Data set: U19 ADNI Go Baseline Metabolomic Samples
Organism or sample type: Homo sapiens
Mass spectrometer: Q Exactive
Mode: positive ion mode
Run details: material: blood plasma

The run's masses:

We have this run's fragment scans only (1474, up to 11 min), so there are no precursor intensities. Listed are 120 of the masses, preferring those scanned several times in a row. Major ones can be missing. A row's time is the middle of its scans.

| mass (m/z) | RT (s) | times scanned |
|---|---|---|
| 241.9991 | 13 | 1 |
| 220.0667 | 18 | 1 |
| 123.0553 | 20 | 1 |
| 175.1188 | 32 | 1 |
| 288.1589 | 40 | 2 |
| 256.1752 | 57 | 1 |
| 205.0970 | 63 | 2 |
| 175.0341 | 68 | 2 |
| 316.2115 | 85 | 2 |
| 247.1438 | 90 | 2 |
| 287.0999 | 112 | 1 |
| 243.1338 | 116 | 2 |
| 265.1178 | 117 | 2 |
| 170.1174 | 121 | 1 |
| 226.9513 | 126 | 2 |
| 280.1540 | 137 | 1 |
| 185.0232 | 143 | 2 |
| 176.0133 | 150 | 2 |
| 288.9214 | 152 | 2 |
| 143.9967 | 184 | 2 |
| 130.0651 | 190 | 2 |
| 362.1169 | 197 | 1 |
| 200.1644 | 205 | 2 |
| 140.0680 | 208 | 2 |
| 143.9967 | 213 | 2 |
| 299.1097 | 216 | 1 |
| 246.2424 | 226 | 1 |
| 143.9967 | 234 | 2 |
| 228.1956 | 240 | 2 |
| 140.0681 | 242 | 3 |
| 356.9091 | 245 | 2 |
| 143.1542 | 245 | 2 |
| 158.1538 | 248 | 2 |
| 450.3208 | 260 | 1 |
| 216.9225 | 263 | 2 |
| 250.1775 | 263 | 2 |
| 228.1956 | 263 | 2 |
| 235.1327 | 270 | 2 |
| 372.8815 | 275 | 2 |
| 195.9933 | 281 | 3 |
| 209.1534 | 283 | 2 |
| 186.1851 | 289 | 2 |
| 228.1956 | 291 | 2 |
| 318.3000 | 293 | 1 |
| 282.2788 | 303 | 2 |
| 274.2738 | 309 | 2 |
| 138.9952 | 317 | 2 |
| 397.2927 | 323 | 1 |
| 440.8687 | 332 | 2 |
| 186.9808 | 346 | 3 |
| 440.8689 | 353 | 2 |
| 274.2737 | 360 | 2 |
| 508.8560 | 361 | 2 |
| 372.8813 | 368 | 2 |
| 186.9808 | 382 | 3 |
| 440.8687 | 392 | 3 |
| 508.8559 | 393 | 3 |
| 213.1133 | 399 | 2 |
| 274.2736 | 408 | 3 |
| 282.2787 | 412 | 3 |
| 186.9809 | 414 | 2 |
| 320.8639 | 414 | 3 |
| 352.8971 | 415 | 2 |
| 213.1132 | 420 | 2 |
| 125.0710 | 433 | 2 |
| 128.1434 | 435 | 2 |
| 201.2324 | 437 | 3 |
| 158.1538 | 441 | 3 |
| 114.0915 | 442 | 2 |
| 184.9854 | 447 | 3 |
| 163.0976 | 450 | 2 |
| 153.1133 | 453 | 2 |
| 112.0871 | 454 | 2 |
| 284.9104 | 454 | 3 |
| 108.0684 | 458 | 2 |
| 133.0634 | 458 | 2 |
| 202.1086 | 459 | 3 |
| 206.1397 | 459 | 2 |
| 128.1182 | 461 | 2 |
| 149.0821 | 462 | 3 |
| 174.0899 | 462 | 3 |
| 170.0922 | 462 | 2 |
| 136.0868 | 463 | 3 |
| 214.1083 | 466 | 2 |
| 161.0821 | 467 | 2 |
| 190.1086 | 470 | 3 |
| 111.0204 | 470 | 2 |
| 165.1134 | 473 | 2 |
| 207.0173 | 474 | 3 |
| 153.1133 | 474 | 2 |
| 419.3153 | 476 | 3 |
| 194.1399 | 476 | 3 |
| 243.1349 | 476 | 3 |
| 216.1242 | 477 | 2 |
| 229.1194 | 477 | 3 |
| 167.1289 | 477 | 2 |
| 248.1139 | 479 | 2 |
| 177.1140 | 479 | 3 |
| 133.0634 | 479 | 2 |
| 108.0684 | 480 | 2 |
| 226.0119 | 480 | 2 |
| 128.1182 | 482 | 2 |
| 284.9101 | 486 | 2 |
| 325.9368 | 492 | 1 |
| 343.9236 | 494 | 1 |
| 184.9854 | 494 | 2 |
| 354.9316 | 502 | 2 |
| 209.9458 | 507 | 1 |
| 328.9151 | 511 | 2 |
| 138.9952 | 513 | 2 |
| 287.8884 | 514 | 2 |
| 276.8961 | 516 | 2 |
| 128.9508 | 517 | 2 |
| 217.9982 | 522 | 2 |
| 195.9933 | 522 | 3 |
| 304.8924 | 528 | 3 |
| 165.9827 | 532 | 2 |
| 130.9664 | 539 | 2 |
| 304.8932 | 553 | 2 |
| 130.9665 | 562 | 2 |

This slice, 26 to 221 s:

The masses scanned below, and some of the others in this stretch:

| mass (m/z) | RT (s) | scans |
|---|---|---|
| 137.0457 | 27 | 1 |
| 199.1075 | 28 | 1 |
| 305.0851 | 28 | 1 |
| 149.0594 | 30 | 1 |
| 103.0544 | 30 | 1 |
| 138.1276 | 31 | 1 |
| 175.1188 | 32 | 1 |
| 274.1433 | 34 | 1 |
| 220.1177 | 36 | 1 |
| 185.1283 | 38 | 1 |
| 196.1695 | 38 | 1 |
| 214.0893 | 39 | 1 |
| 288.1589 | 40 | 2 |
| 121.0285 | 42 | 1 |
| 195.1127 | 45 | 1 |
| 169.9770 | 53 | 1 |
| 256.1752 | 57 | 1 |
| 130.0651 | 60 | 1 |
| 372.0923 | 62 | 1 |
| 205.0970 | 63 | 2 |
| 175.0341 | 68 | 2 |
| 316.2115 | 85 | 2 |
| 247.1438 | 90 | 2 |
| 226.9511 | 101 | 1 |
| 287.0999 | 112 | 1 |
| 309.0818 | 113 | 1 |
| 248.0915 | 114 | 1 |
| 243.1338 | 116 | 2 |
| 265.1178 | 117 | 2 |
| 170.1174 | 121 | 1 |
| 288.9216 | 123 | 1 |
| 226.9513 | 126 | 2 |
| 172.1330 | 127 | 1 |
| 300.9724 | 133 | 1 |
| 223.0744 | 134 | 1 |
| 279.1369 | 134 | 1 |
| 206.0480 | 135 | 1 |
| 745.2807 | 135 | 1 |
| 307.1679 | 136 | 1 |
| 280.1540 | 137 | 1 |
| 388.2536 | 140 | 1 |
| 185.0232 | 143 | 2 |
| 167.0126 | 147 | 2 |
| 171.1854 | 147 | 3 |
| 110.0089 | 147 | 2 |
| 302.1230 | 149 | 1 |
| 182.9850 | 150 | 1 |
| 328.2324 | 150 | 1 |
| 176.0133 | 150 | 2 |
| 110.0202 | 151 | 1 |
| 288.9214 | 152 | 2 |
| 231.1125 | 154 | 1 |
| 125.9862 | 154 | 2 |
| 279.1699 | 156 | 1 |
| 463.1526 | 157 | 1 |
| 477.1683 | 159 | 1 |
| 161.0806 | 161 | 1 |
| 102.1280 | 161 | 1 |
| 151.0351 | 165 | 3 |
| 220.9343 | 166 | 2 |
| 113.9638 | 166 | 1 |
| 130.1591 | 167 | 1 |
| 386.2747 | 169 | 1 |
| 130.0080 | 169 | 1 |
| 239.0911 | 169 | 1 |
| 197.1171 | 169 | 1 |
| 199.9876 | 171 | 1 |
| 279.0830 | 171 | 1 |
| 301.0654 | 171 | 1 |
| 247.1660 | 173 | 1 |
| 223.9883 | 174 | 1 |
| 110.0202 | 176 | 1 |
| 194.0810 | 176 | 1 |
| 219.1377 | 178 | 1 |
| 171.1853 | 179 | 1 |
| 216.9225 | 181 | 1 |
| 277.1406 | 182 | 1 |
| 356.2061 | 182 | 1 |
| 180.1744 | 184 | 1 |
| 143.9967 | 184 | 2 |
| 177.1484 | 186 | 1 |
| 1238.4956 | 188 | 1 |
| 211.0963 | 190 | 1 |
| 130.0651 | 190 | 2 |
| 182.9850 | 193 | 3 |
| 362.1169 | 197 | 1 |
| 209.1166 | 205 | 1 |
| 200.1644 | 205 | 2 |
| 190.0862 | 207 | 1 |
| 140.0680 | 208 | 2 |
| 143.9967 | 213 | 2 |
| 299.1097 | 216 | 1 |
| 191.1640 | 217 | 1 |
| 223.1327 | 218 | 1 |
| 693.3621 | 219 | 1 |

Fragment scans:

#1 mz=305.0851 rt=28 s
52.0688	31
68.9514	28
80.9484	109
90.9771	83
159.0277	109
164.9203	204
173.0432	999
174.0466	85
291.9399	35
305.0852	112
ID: The ion is C11H14N4NaO5+. This ion alone may not settle the call.

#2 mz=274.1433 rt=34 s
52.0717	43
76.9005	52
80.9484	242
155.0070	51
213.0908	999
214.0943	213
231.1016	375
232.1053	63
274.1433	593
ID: Fragment formulas: 231.1016 C14H15O3+, 213.0908 C14H13O2+. The ion is C16H20NO3+.

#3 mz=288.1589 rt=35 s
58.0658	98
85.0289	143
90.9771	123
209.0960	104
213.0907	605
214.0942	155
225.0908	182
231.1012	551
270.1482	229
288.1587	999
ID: Assigned ions: 270.1482 C17H20NO2+, 231.1012 C14H15O3+, 225.0908 C15H13O2+, 213.0907 C14H13O2+, 209.0960 C15H13O+, 58.0658 C3H8N+. Formula C17H21NO3, ion [M+H]+. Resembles galanthamine (COc1ccc2c3c1OC1CC(O)C=CC31CCN(C)C2) but not peak for peak; possibly an isomer.

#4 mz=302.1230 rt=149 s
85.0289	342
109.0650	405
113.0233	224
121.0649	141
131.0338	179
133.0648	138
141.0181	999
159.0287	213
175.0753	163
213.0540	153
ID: Fragments: 159.0287 C6H7O5+, 141.0181 C6H5O4+, 131.0338 C5H7O4+, 113.0233 C5H5O3+, 109.0650 C7H9O+, 85.0289 C4H5O2+. Neutral formula C13H16O7 ([M+NH4]+); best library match P-cresol glucuronide, SMILES Cc1ccc(OC2OC(C(=O)O)C(O)C(O)C2O)cc1. Isomers are not excluded.

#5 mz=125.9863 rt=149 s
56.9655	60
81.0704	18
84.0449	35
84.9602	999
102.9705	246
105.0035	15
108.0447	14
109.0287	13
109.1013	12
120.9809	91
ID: Probably not a sample metabolite as such: calcium adduct ion, CaC3H4NO2+.

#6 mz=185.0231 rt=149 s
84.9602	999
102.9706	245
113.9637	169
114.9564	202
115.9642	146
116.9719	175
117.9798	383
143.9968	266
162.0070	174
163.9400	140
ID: Reads as inorganic or metal-containing ion.

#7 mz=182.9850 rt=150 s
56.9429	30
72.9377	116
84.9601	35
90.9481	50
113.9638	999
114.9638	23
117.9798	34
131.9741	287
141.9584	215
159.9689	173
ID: Reads as inorganic or metal-containing ion.

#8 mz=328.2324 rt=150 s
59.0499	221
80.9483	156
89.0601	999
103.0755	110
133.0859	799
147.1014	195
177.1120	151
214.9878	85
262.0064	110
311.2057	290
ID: Neutral losses: NH3 to 311.2057. Assigned ions: 311.2057 C14H31O7+, 177.1120 C8H17O4+, 147.1014 C7H15O3+, 133.0859 C6H13O3+, 89.0601 C4H9O2+, 59.0499 C3H7O+. Tentatively COCCOCCOCCOCCOCCOCCOC (C14H30O7, [M+NH4]+).
Ranked candidates for C14H30O7 [M+NH4]+:
  COCCOCCOCCOCCOCCOCCOC 0.57
  not listed 0.43

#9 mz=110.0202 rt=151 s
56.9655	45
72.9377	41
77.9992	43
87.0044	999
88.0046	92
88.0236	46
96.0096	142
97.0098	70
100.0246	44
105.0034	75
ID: Reads as inorganic or metal-containing ion.

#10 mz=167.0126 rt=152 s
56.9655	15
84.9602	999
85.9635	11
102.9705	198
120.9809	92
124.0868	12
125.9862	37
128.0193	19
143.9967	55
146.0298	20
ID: Reads as inorganic or metal-containing ion.

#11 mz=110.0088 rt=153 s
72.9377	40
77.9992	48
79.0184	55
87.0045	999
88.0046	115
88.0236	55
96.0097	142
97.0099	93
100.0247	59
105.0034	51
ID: Probably not a sample metabolite as such: magnesium adduct ion, MgC3H4NO2+.

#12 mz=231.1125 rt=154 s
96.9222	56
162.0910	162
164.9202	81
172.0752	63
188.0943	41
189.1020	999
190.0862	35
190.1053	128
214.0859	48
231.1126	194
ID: Neutral losses: C2H2O to 189.1020. Assigned ions: 214.0859 C13H12NO2+, 189.1020 C11H13N2O+, 172.0752 C11H10NO+, 162.0910 C10H12NO+. Ion C13H15N2O2+, likely [M+H]+ of C13H14N2O2; structure open.
Ranked candidates for C13H14N2O2 [M+H]+:
  COc1ccc2[nH]c3c(c2c1)CCN3C(C)=O 0.09
  1-(7-methoxy-2-methyl-1,3-benzodiazepin-3-yl)ethanone, COc1ccc2c(c1)C=CN(C(C)=O)C(C)=N2 0.04
  not listed 0.87

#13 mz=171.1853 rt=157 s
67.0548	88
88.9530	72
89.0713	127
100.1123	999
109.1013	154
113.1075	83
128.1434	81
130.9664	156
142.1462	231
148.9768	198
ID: Peaks explained: 113.1075 C6H13N2+, 100.1123 C6H14N+, 67.0548 C5H7+. Ion C10H23N2+, likely [M+H]+ of C10H22N2; structure open.
Ranked candidates for C10H22N2 [M+H]+:
  N,N,N',N'-tetraethylethene-1,2-diamine, CCN(C=CN(CC)CC)CC 0.17
  not listed 0.83

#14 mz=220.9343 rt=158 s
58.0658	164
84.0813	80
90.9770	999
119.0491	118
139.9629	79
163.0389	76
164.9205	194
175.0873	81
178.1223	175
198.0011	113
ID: Reads as inorganic or metal-containing ion.

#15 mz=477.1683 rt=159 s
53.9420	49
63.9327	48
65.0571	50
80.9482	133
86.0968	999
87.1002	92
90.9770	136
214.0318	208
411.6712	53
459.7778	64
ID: Fragments with one fitting formula: 86.0968 C5H12N+. Commonly read as 86.0968 (leucine or isoleucine immonium), though other structures fit. Candidate ion formulas, none certain: C23H29N2O7S+, score 0.16.

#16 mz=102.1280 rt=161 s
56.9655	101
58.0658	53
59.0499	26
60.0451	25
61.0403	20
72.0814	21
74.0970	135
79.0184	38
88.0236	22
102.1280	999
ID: Neutral losses: C2H4 to 74.0970. Assigned ions: 74.0970 C4H12N+, 72.0814 C4H10N+, 58.0658 C3H8N+. Tentatively Triethylamine, CCN(CC)CC (C6H15N, [M+H]+).

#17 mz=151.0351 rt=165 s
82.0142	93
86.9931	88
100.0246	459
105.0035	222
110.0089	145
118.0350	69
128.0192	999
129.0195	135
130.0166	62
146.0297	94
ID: Probably not a sample metabolite as such: magnesium adduct ion, MgC5H7N2O2+.

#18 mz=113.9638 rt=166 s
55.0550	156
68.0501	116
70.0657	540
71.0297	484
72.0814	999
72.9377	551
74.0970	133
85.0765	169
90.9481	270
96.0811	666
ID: Unassigned.

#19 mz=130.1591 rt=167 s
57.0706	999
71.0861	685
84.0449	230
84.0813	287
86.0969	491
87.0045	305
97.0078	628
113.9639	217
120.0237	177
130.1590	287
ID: Neutral losses: C3H9N to 71.0861. Assigned ions: 86.0969 C5H12N+, 71.0861 C5H11+, 57.0706 C4H9+. The ion is C8H20N+.

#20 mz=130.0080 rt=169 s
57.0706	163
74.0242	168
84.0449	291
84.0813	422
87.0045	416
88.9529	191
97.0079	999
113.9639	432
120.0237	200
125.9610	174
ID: No confident match or formula.

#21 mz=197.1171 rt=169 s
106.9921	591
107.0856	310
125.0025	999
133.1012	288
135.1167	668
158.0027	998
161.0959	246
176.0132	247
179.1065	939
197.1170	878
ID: Neutral losses: H2O to 179.1065, 2 H2O to 161.0959, CH2O2 + H2O to 133.1012. Peaks explained: 179.1065 C11H15O2+, 135.1167 C10H15+, 107.0856 C8H11+. The ion is C11H17O3+. Some main peaks are unassigned, so the spectrum may be mixed.

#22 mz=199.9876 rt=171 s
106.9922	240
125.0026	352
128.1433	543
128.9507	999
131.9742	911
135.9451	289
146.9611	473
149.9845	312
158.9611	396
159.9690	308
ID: Reads as inorganic or metal-containing ion.

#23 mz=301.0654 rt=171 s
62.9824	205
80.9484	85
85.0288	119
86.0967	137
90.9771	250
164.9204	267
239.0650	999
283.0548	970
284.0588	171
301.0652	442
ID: Neutral losses: H2O to 283.0548. Fragments with one fitting formula: 86.0967 C5H12N+, 85.0288 C4H5O2+.

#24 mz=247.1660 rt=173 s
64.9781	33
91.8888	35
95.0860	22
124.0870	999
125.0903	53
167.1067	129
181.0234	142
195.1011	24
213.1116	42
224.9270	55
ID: Best ion formula, uncertain: C12H19N6+. A better scan would help confirm this.

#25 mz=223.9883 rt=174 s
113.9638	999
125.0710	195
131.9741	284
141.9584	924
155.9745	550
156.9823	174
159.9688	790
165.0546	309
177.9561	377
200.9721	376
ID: Reads as inorganic or metal-containing ion.

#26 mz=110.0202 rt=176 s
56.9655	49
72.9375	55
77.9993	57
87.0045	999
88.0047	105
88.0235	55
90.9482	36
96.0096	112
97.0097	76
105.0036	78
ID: Reads as inorganic or metal-containing ion.

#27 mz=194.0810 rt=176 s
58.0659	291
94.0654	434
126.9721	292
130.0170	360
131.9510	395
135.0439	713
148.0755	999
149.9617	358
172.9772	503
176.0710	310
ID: Neutral losses: H2O to 176.0710, CH2O2 to 148.0755. The ion is C10H12NO3+. A better scan would help confirm this.

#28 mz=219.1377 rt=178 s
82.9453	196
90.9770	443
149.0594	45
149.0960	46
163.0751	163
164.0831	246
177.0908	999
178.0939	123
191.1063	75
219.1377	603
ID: Neutral losses: C3H6 to 177.0908, C4H8 to 163.0751. Peaks explained: 191.1063 C12H15O2+, 177.0908 C11H13O2+, 163.0751 C10H11O2+, 149.0960 C10H13O+. Ion C14H19O2+, likely [M+H]+ of C14H18O2; structure open.
Ranked candidates for C14H18O2 [M+H]+:
  2,2,7,7-tetramethyl-3,6-dihydrofuro[3,2-g][1]benzofuran, CC1(C)Cc2ccc3c(c2O1)OC(C)(C)C3 0.37
  2,2-dimethyl-7-(2-methylprop-2-enoxy)-3H-1-benzofuran, C=C(C)COc1cccc2c1OC(C)(C)C2 0.16
  3,8-dimethyl-2,3,4,7,8,9-hexahydropyrano[2,3-g]chromene, CC1COc2cc3c(cc2C1)OCC(C)C3 0.06
  not listed 0.41

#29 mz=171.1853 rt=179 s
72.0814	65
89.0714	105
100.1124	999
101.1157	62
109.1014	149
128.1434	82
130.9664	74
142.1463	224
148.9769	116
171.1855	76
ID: Assigned ions: 128.1434 C8H18N+, 100.1124 C6H14N+, 72.0814 C4H10N+. Ion C10H23N2+, likely [M+H]+ of C10H22N2; structure open.
Ranked candidates for C10H22N2 [M+H]+:
  N,N,N',N'-tetraethylethene-1,2-diamine, CCN(C=CN(CC)CC)CC 0.17
  not listed 0.83

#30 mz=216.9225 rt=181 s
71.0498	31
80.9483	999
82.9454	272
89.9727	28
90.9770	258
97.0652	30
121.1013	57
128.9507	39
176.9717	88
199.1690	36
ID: Probably not a sample metabolite as such: salt cluster ion, C2O2ClF3Na3+.

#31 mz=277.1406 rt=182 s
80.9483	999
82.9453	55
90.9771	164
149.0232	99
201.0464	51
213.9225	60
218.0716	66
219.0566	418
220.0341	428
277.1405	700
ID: Best ion formula, uncertain: C14H22NaO4+. This ion alone may not settle the call. Some main peaks are unassigned, so the spectrum may be mixed.

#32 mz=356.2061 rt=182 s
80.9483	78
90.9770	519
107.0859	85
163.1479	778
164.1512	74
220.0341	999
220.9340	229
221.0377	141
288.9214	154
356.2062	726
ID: Assigned ions: 163.1479 C12H19+, 107.0859 C8H11+. Best ion formula, uncertain: C18H30NO6+. Some main peaks are unassigned, so the spectrum may be mixed.

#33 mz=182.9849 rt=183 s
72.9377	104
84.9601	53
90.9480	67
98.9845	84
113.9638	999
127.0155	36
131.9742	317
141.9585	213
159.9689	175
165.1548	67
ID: Reads as inorganic or metal-containing ion.

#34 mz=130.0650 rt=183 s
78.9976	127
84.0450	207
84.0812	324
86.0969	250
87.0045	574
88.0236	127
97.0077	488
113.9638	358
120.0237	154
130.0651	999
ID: The ion is C9H8N+. May be an in-source fragment. Some main peaks are unassigned, so the spectrum may be mixed.

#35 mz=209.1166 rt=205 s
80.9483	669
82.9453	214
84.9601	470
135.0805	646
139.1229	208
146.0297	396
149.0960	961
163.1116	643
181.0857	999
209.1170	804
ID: Fragments: 181.0857 C10H13O3+, 149.0960 C10H13O+, 135.0805 C9H11O+. The ion is C12H17O3+.

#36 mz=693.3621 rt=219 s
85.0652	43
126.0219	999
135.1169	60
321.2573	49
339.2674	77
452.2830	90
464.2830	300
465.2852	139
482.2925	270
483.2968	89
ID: Ion C32H57N2O12S+, likely [M+NH4]+ of C32H53NO12S; structure open.
Ranked candidates for C32H53NO12S [M+NH4]+:
  CC(CCC(=O)NCCS(=O)(=O)O)C1CCC2C3CC(O)C4CC(OC5OC(C(=O)O)C(O)C(O)C5O)CCC4(C)C3CCC12C 0.05
  CC(CCC(=O)NCCS(=O)(=O)O)C1CCC2C3C(O)CC4CC(OC5OC(C(=O)O)C(O)C(O)C5O)CCC4(C)C3CCC12C (in silico) 0.05
  CC(CCC(=O)NCCS(=O)(=O)O)C1CCC2C3C(OC4OC(C(=O)O)C(O)C(O)C4O)CC4CC(O)CCC4(C)C3CCC12C (in silico) 0.03
  not listed 0.87

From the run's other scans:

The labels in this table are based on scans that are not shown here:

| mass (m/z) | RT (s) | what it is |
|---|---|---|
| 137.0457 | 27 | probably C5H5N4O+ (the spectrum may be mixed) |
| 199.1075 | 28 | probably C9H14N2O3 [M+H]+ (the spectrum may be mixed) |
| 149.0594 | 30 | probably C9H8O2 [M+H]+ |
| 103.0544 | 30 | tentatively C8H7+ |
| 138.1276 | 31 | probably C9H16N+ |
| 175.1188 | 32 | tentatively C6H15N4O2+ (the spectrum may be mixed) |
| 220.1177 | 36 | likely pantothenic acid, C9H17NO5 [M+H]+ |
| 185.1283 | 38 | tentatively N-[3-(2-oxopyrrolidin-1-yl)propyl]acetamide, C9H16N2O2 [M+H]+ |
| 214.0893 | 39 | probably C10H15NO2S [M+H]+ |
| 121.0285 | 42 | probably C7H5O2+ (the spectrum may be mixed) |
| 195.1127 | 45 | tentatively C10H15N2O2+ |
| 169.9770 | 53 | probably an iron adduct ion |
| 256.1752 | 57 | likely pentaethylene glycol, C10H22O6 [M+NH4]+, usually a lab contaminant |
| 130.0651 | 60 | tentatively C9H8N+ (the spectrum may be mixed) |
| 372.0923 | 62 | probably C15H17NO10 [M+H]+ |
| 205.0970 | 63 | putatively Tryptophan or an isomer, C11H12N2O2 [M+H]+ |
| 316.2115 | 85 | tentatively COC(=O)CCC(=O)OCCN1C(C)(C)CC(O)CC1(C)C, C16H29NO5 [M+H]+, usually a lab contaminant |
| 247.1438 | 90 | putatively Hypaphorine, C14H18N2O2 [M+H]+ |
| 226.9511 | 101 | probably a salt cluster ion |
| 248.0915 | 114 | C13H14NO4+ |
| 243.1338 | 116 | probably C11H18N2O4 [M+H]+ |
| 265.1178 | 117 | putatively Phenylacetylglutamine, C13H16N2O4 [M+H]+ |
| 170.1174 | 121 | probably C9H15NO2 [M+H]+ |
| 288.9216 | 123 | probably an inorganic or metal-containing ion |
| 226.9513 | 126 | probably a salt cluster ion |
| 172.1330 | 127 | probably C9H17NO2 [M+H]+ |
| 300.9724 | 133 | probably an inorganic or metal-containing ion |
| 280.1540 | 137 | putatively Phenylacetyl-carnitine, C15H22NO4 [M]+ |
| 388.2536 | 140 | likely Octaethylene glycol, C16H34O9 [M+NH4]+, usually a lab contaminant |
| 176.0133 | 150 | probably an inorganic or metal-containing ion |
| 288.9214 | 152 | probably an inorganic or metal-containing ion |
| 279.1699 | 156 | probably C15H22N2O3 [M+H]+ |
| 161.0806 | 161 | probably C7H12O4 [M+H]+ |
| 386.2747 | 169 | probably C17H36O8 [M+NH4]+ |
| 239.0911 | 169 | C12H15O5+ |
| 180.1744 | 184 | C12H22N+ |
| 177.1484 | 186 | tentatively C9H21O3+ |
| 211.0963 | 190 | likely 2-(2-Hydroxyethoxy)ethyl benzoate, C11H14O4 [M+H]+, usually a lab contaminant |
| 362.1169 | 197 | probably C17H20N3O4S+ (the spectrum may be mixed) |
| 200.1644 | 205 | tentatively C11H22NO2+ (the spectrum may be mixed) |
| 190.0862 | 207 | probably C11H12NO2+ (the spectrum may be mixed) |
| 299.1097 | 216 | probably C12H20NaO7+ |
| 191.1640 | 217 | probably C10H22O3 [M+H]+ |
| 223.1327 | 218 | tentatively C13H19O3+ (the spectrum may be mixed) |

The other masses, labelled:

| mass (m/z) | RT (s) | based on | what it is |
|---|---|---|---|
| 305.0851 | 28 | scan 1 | probably C11H14N4NaO5+ |
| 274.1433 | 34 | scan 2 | C16H20NO3+ |
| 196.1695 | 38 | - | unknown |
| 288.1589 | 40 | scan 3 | tentatively galanthamine or an isomer, C17H21NO3 [M+H]+ |
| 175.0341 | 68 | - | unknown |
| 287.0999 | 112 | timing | probably [M+Na]+ of the molecule that gives 265.1178 (putatively Phenylacetylglutamine) |
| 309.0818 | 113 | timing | probably [M+2Na-H]+ of the molecule that gives 265.1178 (putatively Phenylacetylglutamine) |
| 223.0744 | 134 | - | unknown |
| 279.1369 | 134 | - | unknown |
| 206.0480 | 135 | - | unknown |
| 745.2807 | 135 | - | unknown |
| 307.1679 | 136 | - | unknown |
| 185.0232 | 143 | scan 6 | probably an inorganic or metal-containing ion |
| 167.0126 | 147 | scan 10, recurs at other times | probably an inorganic or metal-containing ion (perhaps background, or a peak's tail) |
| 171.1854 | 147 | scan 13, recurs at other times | probably C10H22N2 [M+H]+ (perhaps background, or a peak's tail) |
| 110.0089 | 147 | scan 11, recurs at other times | probably a magnesium adduct ion (perhaps background, or a peak's tail) |
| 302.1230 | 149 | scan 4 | putatively P-cresol glucuronide or an isomer, C13H16O7 [M+NH4]+ |
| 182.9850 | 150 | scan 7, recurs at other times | probably an inorganic or metal-containing ion (perhaps background, or a peak's tail) |
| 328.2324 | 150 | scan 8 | tentatively COCCOCCOCCOCCOCCOCCOC, C14H30O7 [M+NH4]+, usually a lab contaminant |
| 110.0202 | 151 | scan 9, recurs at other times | probably an inorganic or metal-containing ion (perhaps background, or a peak's tail) |
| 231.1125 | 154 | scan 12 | probably C13H14N2O2 [M+H]+ |
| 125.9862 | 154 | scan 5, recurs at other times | probably a calcium adduct ion (perhaps background, or a peak's tail) |
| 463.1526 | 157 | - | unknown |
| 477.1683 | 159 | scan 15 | unknown |
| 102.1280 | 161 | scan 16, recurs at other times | tentatively Triethylamine, C6H15N [M+H]+, usually a lab contaminant (perhaps background, or a peak's tail) |
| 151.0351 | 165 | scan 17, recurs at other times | probably a magnesium adduct ion (perhaps background, or a peak's tail) |
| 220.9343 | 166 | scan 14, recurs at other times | probably an inorganic or metal-containing ion (perhaps background, or a peak's tail) |
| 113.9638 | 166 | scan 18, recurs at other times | unknown (perhaps background, or a peak's tail) |
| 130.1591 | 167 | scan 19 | probably C8H20N+ |
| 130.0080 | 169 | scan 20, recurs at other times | unknown (perhaps background, or a peak's tail) |
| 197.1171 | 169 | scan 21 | probably C11H17O3+ (the spectrum may be mixed) |
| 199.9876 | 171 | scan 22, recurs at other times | probably an inorganic or metal-containing ion (perhaps background, or a peak's tail) |
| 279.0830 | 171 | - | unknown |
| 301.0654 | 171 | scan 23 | unknown |
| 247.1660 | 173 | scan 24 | tentatively C12H19N6+ |
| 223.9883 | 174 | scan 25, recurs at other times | probably an inorganic or metal-containing ion (perhaps background, or a peak's tail) |
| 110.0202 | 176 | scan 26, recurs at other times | probably an inorganic or metal-containing ion (perhaps background, or a peak's tail) |
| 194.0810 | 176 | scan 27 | probably C10H12NO3+ |
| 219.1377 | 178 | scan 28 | probably C14H18O2 [M+H]+ |
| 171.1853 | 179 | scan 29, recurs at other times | probably C10H22N2 [M+H]+ (perhaps background, or a peak's tail) |
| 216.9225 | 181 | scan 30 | probably a salt cluster ion |
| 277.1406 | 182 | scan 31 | tentatively C14H22NaO4+ (the spectrum may be mixed) |
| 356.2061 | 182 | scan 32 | tentatively C18H30NO6+ (the spectrum may be mixed) |
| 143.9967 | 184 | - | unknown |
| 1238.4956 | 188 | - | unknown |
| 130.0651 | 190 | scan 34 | probably C9H8N+ (the spectrum may be mixed) |
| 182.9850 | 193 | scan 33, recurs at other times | probably an inorganic or metal-containing ion (perhaps background, or a peak's tail) |
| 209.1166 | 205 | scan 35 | C12H17O3+ |
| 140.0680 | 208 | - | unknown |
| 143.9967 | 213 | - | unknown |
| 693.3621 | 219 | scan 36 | probably C32H53NO12S [M+NH4]+ |

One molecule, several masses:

- At 117 s, 3 masses probably come from one molecule, putatively Phenylacetylglutamine (C13H16N2O4): 265.1178 [M+H]+, 287.0999 [M+Na]+ and 309.0818 [M+2Na-H]+.